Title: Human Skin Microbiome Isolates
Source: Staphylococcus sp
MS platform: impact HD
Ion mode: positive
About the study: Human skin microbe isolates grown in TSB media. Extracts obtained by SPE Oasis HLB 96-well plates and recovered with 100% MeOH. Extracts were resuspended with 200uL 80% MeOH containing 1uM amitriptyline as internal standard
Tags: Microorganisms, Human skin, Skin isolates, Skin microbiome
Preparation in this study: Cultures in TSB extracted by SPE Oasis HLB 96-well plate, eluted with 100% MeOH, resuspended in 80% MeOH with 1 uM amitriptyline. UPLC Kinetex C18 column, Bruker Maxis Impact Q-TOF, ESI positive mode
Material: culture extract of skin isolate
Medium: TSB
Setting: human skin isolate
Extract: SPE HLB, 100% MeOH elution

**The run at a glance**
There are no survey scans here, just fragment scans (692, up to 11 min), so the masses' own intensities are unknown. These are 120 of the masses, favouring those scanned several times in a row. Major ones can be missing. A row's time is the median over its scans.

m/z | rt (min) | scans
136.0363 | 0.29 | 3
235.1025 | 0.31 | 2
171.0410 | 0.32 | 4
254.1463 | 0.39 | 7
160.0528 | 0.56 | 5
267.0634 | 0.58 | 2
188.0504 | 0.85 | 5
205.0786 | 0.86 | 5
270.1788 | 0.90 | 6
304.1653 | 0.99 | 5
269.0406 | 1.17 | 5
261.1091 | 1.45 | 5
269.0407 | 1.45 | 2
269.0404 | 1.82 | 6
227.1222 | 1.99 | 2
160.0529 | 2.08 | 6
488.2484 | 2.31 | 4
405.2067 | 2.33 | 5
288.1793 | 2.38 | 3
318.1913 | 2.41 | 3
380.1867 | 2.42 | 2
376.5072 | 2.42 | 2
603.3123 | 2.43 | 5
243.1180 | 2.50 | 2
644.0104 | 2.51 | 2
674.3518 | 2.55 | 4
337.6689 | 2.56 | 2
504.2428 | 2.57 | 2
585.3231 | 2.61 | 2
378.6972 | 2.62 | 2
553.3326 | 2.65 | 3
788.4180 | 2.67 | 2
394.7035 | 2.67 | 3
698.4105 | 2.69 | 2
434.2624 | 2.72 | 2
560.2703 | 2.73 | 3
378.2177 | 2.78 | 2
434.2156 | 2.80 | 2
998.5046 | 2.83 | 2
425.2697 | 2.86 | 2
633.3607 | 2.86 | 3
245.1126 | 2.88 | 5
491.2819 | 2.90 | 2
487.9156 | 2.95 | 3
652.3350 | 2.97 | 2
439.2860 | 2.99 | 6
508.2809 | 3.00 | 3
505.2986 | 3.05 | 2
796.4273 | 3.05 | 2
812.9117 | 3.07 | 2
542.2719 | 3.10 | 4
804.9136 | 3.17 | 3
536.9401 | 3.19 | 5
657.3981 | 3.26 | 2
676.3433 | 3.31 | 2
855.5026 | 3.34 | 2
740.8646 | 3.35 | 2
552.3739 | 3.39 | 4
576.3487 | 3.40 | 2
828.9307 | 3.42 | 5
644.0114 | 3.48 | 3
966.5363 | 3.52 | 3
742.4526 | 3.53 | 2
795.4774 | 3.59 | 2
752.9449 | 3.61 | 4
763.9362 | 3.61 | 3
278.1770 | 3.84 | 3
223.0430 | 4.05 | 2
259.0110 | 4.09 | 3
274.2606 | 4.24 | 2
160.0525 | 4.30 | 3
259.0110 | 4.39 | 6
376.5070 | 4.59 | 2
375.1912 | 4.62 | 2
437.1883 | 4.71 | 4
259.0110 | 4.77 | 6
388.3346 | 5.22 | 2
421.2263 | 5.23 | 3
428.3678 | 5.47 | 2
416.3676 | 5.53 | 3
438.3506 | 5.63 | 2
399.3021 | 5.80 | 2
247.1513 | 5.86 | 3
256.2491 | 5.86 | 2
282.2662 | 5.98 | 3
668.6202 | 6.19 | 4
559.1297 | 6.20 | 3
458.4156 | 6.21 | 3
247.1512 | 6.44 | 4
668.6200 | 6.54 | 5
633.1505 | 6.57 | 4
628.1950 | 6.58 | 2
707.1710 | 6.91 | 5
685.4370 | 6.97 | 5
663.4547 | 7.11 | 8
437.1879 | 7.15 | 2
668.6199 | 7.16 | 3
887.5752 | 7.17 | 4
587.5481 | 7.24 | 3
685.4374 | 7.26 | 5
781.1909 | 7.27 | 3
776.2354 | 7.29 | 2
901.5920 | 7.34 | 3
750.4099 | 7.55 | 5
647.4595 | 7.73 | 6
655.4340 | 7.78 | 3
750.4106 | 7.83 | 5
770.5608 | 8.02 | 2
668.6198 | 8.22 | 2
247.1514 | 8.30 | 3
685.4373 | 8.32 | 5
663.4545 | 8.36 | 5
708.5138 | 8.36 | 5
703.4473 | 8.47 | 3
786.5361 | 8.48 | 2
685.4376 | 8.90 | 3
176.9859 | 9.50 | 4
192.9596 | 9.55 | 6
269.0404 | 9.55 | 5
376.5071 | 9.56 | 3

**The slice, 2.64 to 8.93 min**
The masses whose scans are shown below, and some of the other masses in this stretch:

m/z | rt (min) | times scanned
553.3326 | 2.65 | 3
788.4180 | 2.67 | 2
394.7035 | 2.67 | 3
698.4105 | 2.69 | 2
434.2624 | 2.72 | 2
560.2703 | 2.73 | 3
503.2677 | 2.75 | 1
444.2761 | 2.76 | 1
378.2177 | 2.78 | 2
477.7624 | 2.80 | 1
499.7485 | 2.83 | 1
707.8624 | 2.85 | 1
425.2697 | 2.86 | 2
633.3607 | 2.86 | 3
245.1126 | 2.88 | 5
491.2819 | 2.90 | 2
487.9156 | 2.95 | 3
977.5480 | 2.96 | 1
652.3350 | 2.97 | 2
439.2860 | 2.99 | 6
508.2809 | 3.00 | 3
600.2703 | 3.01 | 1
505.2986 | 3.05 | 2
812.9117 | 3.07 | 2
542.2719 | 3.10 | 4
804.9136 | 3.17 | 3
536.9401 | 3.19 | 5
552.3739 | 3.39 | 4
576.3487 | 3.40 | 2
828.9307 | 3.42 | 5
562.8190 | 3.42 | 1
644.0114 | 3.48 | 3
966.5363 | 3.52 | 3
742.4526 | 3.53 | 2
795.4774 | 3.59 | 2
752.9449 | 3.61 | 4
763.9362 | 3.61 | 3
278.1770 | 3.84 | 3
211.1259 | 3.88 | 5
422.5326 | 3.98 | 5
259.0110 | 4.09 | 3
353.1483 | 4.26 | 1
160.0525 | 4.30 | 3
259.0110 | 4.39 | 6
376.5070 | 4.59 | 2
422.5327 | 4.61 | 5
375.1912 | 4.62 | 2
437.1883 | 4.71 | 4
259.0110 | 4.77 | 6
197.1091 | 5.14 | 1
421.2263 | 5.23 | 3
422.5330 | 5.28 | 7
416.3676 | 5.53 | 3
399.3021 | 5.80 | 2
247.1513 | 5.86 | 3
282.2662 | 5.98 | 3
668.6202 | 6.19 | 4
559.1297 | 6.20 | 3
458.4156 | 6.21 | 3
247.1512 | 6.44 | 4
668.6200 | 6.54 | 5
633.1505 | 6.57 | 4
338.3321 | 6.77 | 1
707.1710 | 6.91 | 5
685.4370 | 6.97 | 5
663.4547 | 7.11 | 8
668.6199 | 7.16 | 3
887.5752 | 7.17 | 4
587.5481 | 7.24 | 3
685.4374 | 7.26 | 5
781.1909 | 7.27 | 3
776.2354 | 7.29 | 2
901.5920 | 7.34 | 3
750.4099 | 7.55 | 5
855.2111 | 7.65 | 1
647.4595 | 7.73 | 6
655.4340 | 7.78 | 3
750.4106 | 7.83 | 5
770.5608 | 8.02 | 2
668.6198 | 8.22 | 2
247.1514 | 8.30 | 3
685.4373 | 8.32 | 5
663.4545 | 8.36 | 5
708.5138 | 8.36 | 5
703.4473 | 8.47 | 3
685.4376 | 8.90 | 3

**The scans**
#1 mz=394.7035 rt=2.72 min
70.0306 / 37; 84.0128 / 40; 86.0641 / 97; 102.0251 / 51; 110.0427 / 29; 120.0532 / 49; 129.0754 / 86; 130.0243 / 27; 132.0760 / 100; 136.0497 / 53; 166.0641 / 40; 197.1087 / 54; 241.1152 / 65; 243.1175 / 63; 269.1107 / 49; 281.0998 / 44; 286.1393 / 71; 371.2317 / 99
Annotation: No confident match or formula.

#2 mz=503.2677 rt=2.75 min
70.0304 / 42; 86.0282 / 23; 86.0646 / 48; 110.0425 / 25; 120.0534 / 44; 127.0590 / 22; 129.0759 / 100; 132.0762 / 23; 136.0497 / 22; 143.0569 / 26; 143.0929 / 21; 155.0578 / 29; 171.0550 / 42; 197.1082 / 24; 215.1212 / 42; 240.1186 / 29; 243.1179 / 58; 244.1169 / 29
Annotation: By mass alone: 143.0929 C5H11N4O+.

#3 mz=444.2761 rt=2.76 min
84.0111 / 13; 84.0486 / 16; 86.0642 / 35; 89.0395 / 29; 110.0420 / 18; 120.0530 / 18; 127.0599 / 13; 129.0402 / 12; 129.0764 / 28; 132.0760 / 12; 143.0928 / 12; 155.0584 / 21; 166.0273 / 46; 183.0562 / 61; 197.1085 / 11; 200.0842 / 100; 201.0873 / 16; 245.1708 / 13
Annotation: By mass alone: 143.0928 C5H11N4O+.

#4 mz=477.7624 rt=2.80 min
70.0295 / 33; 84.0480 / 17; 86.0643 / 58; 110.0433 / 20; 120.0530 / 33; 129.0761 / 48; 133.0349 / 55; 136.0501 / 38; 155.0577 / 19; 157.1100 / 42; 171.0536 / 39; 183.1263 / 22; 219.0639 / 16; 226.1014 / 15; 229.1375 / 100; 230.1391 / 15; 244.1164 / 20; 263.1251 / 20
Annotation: By mass alone: 136.0501 C6H6N3O+.

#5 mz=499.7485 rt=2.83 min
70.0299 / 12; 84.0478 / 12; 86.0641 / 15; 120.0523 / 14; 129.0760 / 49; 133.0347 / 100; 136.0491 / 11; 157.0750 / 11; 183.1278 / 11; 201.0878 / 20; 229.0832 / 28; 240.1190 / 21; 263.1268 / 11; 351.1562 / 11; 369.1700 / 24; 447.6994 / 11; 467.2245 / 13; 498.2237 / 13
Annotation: Unknown.

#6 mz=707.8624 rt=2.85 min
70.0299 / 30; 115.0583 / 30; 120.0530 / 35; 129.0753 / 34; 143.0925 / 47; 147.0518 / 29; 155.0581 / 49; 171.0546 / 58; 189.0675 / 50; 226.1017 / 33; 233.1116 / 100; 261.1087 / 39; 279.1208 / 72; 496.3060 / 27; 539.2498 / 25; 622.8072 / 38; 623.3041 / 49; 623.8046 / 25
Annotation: By mass alone: 143.0925 C5H11N4O+.

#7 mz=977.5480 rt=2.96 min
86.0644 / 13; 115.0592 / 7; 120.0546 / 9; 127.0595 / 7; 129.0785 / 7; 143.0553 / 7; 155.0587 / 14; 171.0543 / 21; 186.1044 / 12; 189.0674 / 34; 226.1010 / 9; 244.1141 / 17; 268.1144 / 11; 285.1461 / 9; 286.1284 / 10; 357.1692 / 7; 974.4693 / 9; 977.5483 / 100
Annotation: Unassigned.

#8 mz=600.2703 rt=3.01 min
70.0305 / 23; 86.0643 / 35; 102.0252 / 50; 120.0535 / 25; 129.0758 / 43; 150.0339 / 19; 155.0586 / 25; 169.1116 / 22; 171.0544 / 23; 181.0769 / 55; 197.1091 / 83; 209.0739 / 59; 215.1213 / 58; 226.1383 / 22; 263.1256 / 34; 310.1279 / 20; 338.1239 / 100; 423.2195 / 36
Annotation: No annotation.

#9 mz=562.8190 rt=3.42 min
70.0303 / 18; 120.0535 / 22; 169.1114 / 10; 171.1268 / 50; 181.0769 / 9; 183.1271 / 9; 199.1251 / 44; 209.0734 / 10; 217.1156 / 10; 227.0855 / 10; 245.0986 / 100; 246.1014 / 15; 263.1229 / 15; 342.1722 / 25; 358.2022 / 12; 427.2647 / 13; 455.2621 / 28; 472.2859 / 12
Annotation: Unassigned.

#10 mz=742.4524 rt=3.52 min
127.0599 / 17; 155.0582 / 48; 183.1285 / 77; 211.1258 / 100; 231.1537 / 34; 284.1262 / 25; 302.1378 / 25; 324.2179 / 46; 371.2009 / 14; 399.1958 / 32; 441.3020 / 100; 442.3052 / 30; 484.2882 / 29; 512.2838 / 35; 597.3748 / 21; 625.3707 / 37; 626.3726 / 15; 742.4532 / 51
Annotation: Best ion formula, uncertain: C38H60N7O8+. This spectrum alone may not be enough to confirm it.
Candidates for C38H59N7O8 [M+H]+, with the chance of each:
CCC(C)C(NC(=O)C(NC(=O)C1CCCN1C(=O)C(Cc1ccccc1)NC(=O)C1CCCN1C(=O)CN)C(C)CC)C(=O)NC(C(=O)O)C(C)C: 0.13
CCC(C)C(NC(=O)C1CCCN1C(=O)C(Cc1ccccc1)NC(=O)C1CCCN1C(=O)CN)C(=O)NC(CC(C)C)C(=O)NC(C(=O)O)C(C)C: 0.07
other: 0.80
Peak assignments:
742.4532 = C38H60N7O8+ (precursor)
625.3707 = C33H49N6O6+
597.3748 = C32H49N6O5+
512.2838 = C22H38N7O7+
484.2882 = C21H38N7O6+
399.1958 = C27H27O3+
371.2009 = C26H27O2+
302.1378 = C17H20NO4+
284.1262 = C13H14N7O+
155.0582 = C7H9NO3+•

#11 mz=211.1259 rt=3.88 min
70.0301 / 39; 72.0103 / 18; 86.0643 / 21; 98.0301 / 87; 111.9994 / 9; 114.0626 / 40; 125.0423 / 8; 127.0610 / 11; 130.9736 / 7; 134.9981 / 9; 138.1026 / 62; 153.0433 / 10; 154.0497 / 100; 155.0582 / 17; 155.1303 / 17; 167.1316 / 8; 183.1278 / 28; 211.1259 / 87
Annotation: No annotation.

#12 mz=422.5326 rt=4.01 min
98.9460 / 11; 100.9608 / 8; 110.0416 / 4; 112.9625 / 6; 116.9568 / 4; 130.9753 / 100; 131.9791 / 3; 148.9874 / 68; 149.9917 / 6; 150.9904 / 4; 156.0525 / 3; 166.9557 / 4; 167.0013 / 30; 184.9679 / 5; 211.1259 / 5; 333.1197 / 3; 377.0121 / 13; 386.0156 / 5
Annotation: Likely inorganic or metal-containing ion.

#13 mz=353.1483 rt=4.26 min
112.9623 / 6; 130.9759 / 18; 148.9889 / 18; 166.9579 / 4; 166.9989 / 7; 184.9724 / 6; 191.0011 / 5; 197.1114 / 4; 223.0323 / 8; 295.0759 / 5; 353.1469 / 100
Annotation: Best ion formula, uncertain: C18H22N2NaO4+. A better scan would help confirm this.

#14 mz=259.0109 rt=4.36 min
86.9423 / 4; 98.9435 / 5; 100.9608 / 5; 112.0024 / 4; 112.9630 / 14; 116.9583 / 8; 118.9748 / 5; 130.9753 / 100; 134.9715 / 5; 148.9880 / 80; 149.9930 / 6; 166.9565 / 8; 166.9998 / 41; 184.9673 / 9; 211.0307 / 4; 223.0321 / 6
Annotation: Likely inorganic or metal-containing ion. A better scan would help confirm this.

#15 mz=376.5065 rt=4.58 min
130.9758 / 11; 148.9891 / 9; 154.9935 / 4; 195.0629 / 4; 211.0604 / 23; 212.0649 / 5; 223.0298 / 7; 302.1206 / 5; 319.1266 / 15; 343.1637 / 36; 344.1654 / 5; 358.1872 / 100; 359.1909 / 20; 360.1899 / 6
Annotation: Likely inorganic or metal-containing ion. A better scan would help confirm this.

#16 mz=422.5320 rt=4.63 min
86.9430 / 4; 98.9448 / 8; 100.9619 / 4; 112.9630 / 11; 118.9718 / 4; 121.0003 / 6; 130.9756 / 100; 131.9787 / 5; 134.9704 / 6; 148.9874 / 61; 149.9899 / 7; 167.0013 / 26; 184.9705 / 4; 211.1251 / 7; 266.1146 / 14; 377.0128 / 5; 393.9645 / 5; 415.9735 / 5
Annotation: Likely inorganic or metal-containing ion.

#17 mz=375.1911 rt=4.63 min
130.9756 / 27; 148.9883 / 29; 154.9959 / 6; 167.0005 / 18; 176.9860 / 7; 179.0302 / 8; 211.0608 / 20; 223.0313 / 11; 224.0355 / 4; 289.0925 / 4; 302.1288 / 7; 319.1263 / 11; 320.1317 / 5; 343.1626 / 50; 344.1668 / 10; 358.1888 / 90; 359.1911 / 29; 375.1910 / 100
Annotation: Best ion formula, uncertain: C20H27N2O5+. Another ion of the same compound would help confirm this.

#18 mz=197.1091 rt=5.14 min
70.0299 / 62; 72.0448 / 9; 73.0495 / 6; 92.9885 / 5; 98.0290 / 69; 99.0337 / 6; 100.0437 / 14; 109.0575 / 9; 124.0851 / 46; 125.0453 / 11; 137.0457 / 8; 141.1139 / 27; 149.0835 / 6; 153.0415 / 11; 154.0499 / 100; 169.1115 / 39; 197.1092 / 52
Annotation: No confident match or formula.

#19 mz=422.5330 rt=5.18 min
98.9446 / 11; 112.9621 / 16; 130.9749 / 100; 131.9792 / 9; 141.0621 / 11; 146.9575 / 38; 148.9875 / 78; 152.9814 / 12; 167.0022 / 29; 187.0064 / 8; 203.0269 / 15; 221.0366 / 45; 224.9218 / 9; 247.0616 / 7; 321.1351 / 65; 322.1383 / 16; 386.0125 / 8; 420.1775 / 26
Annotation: Likely inorganic or metal-containing ion. A better scan would help confirm this.

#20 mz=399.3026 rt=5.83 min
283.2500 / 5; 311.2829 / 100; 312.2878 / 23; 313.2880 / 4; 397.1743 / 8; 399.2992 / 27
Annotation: Ranked ion formulas (unconfirmed): C25H39N2O2+, score 0.11.

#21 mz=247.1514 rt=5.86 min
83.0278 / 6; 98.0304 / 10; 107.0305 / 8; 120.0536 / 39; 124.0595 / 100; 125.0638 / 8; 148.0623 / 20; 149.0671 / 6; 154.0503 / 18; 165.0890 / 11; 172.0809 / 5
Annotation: Not annotated.

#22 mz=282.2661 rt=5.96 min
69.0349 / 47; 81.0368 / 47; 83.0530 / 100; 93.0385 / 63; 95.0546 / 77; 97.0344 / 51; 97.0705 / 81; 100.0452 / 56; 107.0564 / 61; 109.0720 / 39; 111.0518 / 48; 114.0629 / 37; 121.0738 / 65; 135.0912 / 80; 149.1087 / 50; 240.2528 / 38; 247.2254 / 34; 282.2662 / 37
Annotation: Unknown.

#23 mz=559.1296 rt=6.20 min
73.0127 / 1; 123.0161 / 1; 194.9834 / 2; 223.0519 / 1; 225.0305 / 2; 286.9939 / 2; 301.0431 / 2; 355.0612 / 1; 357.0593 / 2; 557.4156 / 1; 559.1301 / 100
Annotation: Best ion formula, uncertain: C26H25ClN6NaO3S+. A better scan would help confirm this.
Candidates for C26H25ClN6O3S [M+Na]+, with the chance of each:
N#CCCN(C1CCCC1)S(=O)(=O)c1ccc(Nc2ncc3c(n2)-c2ccc(Cl)cc2NC(=O)C3)cc1: 0.08
[C-]#[N+]CCN(C1CCCC1)S(=O)(=O)c1ccc(Nc2ncc3c(n2)-c2ccc(Cl)cc2NC(=O)C3)cc1: 0.03
other: 0.89
Peak assignments:
559.1301 = C26H25ClN6NaO3S+ (precursor)
286.9939 = C10H5ClN4NaO3+
123.0161 = C3H4N2NaO2+

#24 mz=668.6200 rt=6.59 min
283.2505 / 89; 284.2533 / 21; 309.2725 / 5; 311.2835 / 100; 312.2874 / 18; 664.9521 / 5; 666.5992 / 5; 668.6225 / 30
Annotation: Best ion formula, uncertain: C41H82NO5+. A better scan would help confirm this.

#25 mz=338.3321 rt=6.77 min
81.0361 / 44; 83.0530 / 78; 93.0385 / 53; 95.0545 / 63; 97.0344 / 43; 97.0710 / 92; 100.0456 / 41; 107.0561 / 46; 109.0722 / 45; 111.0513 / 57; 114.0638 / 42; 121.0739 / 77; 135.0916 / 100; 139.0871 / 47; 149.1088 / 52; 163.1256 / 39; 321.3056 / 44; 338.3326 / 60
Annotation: Precursor loses NH3 to 321.3056. By mass alone: 135.0916 C8H11N2+.

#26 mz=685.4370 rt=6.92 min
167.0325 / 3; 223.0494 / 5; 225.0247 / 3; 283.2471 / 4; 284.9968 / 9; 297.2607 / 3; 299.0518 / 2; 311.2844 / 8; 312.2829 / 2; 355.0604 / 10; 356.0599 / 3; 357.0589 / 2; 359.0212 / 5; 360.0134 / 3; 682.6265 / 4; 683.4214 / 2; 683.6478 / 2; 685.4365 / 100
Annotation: The ion is C42H63NaO4P+. Another ion of the same compound would help confirm this.

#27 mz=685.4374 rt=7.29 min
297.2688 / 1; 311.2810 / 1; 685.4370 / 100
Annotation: Best ion formula, uncertain: C37H67O7P2+. A better scan would help confirm this.

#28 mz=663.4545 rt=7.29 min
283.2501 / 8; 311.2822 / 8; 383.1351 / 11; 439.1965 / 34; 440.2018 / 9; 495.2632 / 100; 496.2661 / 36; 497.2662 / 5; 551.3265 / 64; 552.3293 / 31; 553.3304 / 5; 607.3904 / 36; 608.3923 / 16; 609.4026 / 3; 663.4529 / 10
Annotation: The ion is C42H64O4P+. A better scan would help confirm this.

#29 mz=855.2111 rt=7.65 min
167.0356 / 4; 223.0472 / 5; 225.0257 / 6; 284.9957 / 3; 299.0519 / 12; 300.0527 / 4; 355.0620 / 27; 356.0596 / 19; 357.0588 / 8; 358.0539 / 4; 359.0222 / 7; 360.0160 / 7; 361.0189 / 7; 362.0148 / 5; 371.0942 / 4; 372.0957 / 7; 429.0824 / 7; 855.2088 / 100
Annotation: Best ion formula, uncertain: C42H40NaO18+. A better scan would help confirm this.
Peak assignments:
855.2088 = C42H40NaO18+ (precursor)
429.0824 = C21H17O10+
372.0957 = C21H17NaO5+•
371.0942 = C14H20NaO10+
361.0189 = C16H9O10+
360.0160 = C9H12O15+•
359.0222 = C11H12NaO12+
358.0539 = C14H14O11+•
357.0588 = C16H14NaO8+
299.0519 = C14H12NaO6+

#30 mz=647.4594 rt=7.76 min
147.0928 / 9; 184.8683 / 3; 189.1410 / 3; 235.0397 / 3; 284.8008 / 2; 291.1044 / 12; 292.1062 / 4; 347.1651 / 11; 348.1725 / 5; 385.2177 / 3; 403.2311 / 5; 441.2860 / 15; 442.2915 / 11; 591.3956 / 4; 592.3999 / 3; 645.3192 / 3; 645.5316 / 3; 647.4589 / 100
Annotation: The ion is C42H64O3P+. A better scan would help confirm this.

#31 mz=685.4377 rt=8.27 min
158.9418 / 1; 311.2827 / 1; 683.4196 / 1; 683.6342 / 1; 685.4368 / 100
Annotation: The ion is C42H63NaO4P+. Another ion of the same compound would help confirm this.

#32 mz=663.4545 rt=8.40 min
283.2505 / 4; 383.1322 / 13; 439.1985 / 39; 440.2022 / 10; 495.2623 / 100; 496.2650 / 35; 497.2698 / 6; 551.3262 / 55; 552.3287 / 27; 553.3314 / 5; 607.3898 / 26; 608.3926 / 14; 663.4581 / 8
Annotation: The ion is C42H64O4P+. A better scan would help confirm this.

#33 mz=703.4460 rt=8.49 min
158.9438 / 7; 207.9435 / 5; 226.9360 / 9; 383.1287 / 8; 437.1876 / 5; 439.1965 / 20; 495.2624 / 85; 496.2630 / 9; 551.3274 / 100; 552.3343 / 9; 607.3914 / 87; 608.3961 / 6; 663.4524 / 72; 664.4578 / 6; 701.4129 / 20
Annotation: Best ion formula, uncertain: C42H65NaO5P+.
Peak assignments:
607.3914 = C38H56O4P+ loss of C4H9NaO
495.2624 = C28H41NaO4P+
437.1876 = C26H30O4P+

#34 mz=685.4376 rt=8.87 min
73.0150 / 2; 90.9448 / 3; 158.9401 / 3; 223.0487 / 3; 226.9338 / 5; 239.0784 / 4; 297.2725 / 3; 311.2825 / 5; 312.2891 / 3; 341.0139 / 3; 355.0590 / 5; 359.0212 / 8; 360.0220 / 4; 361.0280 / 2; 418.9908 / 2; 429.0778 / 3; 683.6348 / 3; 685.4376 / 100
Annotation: The ion is C42H63NaO4P+. Another ion of the same compound would help confirm this.

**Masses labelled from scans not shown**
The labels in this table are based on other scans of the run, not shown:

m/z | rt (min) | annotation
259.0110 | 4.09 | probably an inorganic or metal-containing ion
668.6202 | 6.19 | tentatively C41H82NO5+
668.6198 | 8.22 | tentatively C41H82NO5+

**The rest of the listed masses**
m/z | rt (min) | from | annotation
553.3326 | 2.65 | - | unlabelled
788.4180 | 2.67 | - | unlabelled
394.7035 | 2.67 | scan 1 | unlabelled
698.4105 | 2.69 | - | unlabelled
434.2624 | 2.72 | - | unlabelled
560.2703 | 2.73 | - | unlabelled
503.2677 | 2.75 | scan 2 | unlabelled
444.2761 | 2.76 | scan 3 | unlabelled
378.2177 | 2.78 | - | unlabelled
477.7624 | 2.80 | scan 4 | unlabelled
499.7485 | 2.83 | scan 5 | unlabelled
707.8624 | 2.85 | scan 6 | unlabelled
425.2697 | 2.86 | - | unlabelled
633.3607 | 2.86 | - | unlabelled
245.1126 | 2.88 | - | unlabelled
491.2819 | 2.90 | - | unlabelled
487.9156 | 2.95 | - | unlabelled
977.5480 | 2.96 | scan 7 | unlabelled
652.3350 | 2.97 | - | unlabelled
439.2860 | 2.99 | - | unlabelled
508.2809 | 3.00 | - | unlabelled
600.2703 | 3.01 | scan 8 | unlabelled
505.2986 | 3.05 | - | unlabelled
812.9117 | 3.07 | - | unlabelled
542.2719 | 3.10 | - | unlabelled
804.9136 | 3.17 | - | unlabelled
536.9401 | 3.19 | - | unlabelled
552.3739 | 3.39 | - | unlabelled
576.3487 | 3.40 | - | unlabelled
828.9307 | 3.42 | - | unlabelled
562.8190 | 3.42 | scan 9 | unlabelled
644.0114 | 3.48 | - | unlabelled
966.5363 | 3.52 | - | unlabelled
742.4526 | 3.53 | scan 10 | tentatively C38H60N7O8+
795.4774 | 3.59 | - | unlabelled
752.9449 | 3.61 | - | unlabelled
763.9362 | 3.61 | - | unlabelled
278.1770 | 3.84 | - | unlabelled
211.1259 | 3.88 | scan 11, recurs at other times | unlabelled (perhaps background, or a peak's tail)
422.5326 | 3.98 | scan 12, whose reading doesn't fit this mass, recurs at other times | unlabelled (perhaps background, or a peak's tail)
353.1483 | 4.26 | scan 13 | tentatively C18H22N2NaO4+
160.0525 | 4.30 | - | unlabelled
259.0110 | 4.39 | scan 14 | probably an inorganic or metal-containing ion
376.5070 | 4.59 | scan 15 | probably an inorganic or metal-containing ion
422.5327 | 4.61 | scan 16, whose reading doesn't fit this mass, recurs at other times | unlabelled (perhaps background, or a peak's tail)
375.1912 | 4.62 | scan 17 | tentatively C20H27N2O5+
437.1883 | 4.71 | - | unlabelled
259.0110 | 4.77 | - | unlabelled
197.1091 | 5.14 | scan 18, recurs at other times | unlabelled (perhaps background, or a peak's tail)
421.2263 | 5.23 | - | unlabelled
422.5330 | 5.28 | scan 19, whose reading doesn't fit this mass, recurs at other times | unlabelled (perhaps background, or a peak's tail)
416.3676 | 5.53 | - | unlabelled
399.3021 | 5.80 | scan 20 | unlabelled
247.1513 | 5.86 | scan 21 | unlabelled
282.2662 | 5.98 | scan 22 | unlabelled
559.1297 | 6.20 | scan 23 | tentatively C26H25ClN6NaO3S+
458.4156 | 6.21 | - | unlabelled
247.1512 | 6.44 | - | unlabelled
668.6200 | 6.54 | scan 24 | tentatively C41H82NO5+
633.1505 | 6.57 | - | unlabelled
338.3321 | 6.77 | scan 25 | unlabelled
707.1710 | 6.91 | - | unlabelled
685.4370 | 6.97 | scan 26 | probably C42H63NaO4P+
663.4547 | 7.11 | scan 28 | probably C42H64O4P+
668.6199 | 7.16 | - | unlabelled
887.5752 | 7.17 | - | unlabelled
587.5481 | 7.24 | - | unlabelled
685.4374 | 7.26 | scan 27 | tentatively C37H67O7P2+
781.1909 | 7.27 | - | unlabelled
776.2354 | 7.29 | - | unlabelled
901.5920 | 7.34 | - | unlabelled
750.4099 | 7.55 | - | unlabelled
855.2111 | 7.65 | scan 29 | tentatively C42H40NaO18+
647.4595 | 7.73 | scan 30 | probably C42H64O3P+
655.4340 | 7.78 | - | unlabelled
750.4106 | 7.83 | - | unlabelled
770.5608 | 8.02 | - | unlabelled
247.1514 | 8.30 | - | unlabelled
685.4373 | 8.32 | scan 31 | probably C42H63NaO4P+
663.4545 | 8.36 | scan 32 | probably C42H64O4P+
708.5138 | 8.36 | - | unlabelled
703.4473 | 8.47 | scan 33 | tentatively C42H65NaO5P+
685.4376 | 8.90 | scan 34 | probably C42H63NaO4P+